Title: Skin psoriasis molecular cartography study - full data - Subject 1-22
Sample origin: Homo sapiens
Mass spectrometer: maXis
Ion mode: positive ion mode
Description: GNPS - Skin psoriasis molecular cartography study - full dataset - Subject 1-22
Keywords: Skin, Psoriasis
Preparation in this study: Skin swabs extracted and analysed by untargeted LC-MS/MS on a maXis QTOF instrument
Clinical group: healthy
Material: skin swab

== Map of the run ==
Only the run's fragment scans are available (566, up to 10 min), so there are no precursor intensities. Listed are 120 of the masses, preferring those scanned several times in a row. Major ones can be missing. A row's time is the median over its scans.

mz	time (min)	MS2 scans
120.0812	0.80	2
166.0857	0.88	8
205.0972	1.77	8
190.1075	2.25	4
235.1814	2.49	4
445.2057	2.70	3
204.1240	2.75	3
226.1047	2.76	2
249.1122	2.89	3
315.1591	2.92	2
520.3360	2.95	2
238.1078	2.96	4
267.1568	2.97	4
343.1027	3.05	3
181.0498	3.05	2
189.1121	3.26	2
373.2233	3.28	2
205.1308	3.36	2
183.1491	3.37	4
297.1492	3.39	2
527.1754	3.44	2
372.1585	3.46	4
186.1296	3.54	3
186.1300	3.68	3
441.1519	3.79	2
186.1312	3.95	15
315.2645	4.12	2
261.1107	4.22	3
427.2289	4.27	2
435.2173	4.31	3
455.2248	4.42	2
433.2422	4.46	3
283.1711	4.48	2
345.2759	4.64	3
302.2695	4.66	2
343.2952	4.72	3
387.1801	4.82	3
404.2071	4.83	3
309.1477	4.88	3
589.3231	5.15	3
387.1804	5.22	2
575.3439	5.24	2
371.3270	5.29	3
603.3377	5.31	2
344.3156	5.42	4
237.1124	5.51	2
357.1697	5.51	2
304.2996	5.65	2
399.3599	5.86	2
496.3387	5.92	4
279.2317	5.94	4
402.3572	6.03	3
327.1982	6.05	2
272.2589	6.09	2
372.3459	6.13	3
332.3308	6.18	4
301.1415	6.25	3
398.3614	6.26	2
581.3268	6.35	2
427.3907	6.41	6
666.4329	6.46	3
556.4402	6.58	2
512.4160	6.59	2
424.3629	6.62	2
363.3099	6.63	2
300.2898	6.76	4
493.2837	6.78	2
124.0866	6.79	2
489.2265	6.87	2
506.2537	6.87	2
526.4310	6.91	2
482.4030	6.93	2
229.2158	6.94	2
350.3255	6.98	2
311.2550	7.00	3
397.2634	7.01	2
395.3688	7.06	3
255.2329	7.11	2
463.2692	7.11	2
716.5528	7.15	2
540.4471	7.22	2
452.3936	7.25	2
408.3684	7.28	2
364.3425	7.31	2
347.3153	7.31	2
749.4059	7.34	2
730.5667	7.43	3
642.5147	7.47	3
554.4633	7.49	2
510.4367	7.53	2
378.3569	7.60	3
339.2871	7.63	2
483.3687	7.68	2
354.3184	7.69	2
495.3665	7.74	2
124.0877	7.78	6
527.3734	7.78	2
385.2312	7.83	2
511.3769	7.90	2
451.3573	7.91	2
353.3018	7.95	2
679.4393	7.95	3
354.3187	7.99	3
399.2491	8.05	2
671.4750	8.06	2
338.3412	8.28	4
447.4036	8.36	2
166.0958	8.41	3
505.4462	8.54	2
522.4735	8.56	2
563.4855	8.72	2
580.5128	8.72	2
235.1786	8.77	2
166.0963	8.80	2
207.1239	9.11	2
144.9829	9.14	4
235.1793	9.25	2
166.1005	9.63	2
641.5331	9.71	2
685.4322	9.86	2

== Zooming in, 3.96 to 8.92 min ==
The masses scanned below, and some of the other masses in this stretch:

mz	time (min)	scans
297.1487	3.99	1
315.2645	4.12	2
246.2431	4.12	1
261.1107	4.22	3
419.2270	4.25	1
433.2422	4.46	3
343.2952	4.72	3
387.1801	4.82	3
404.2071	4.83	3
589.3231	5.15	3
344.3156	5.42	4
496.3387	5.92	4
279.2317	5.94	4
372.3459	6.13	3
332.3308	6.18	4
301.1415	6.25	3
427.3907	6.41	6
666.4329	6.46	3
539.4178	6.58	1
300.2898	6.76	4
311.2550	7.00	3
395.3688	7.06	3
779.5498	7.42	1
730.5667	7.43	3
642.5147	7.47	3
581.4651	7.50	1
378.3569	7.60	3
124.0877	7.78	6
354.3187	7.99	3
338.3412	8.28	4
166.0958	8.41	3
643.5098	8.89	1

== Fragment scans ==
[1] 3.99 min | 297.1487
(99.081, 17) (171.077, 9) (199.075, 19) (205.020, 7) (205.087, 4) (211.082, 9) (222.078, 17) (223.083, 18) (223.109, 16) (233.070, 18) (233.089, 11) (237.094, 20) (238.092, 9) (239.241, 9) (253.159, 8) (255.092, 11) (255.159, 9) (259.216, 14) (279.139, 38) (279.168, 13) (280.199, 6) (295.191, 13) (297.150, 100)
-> Likely formula C19H20O3 ([M+H]+, ion C19H21O3+).

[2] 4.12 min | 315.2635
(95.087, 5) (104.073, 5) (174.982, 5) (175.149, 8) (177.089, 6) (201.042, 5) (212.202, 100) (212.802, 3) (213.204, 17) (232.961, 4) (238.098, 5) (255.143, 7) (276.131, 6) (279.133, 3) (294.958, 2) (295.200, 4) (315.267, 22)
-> Ion formula probably C17H35N2O3+. Confidence 0.51.
Peaks: 315.267: C17H35N2O3+ (precursor) | 212.202: C13H26NO+
Ranked candidates: carboxymethyl-[3-(decanoylamino)propyl]-dimethylazanium, CCCCCCCCCC(=O)NCCC[N+](C)(C)CC(=O)O as [M]+: 0.13 | 2-[3-(decanoylamino)propyl-dimethylazaniumyl]acetate, CCCCCCCCCC(=O)NCCC[N+](C)(C)CC(=O)[O-] as [M+H]+: 0.04 | not listed: 0.83

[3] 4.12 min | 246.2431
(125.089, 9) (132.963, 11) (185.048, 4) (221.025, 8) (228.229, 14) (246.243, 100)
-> Ion formula C14H32NO2+; adduct and structure open. This scan alone may not settle the call.

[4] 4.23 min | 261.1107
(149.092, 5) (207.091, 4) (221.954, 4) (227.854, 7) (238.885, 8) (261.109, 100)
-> Ion formula probably C13H18NaO4+. This scan alone may not settle the call.

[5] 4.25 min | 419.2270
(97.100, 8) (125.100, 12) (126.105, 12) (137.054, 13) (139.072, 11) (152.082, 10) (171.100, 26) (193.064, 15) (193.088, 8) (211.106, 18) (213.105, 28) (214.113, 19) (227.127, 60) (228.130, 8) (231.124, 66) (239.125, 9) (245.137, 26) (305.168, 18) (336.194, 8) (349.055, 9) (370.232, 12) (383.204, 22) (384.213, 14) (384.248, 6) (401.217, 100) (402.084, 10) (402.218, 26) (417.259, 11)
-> Ion formula probably C20H35O9+.
Peaks: 401.217: C20H33O8+ (H2O lost) | 384.213: C20H32O7+• | 383.204: C20H31O7+ (2 H2O lost) | 245.137: C12H21O5+ | 231.124: C11H19O5+ | 227.127: C12H19O4+ | 193.064: C14H9O+

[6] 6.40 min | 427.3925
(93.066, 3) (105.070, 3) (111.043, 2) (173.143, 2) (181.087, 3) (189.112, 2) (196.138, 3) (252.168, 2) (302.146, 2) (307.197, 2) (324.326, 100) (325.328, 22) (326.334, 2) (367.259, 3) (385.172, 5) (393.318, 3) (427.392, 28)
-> Ion formula probably C25H51N2O3+. This scan alone may not settle the call. Confidence 0.86.
Peaks: 427.392: C25H51N2O3+ (precursor) | 324.326: C21H42NO+
Ranked candidates for C25H50N2O3 [M+H]+: carboxymethyl-dimethyl-[3-(octadecanoylamino)propyl]azanium, CCCCCCCCCCCCCCCCCC(=O)NCCC[N+](C)(C)CC(=O)[O-]: 0.47 | CC(C)CCCCCCCCCCCCCCC(=O)NCCC[N+](C)(C)CC(=O)[O-]: 0.03 | not listed: 0.50

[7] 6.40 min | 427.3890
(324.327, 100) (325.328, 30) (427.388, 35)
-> [M+H]+ of C25H50N2O3; a weak lead is carboxymethyl-dimethyl-[3-(octadecanoylamino)propyl]azanium, CCCCCCCCCCCCCCCCCC(=O)NCCC[N+](C)(C)CC(=O)[O-] or something close to it. This scan alone may not settle the call. Confidence 0.55.
Peaks: 427.388: C25H51N2O3+ (precursor) | 324.327: C21H42NO+

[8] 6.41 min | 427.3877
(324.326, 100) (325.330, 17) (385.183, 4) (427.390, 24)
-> [M+H]+ of C25H50N2O3; a weak lead is carboxymethyl-dimethyl-[3-(octadecanoylamino)propyl]azanium, CCCCCCCCCCCCCCCCCC(=O)NCCC[N+](C)(C)CC(=O)[O-] or something close to it. This scan alone may not settle the call. Confidence 0.54.
Peaks: 427.390: C25H51N2O3+ (precursor) | 324.326: C21H42NO+

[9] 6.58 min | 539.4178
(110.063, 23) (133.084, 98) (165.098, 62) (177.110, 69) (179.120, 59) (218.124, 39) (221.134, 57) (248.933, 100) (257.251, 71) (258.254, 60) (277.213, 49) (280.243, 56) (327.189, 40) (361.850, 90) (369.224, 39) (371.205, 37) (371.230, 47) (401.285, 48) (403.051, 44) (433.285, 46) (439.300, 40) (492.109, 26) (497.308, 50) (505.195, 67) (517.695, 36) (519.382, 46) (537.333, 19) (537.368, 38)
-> Ion formula probably C28H59O9+. This scan alone may not settle the call. Some main peaks are unassigned, so the spectrum may be mixed.

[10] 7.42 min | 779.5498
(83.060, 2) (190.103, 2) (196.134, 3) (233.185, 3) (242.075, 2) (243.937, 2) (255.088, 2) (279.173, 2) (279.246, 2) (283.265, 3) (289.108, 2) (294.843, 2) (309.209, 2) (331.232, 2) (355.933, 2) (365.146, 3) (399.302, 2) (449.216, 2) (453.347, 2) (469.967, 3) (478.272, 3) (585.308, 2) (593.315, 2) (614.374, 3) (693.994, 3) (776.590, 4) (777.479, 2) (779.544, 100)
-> Ion formula probably C39H80NaO13+. This ion alone may not settle the call.

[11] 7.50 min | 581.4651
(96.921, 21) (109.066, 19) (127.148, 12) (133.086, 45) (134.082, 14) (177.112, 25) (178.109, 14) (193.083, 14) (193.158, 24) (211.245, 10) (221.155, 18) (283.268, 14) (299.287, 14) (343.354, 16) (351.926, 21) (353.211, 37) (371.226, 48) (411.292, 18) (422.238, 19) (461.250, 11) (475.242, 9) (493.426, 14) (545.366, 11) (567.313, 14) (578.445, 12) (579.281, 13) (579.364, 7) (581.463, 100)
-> Ion formula probably C31H65O9+. This scan alone may not settle the call.

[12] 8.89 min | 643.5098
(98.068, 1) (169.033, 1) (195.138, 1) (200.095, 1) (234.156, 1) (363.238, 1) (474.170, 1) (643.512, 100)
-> Ion formula probably C35H72NaO8+. This ion alone may not settle the call.

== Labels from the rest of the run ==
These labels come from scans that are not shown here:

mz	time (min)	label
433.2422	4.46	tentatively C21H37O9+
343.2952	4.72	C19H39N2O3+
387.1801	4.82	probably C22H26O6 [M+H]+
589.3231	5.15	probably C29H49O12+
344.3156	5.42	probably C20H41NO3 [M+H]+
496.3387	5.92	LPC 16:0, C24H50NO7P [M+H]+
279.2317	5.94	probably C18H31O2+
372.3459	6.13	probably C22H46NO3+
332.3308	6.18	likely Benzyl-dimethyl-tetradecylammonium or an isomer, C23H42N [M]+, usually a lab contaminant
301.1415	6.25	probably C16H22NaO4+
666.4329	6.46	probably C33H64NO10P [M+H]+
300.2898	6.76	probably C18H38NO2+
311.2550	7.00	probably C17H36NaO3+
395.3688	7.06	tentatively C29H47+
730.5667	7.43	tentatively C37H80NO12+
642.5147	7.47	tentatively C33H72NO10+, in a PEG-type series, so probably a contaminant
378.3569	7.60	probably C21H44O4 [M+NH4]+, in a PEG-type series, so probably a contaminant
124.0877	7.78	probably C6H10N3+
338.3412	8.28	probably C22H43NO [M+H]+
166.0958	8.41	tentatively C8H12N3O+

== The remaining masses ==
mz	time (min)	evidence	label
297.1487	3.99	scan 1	probably C19H20O3 [M+H]+
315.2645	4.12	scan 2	tentatively C17H35N2O3+
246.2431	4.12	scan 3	probably C14H32NO2+
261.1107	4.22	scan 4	tentatively C13H18NaO4+
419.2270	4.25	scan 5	tentatively C20H35O9+
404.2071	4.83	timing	probably [M+NH4]+ of the molecule that gives 387.1801 (C22H26O6)
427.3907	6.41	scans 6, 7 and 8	tentatively carboxymethyl-dimethyl-[3-(octadecanoylamino)propyl]azanium or an isomer, C25H50N2O3 [M+H]+, usually a lab contaminant
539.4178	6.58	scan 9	tentatively C28H59O9+ (the spectrum may be mixed)
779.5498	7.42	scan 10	tentatively C39H80NaO13+
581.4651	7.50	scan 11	tentatively C31H65O9+
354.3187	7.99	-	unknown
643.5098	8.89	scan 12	tentatively C35H72NaO8+

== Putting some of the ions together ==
- At 4.82 min, 2 masses probably come from one molecule, C22H26O6: 387.1801 [M+H]+ and 404.2071 [M+NH4]+.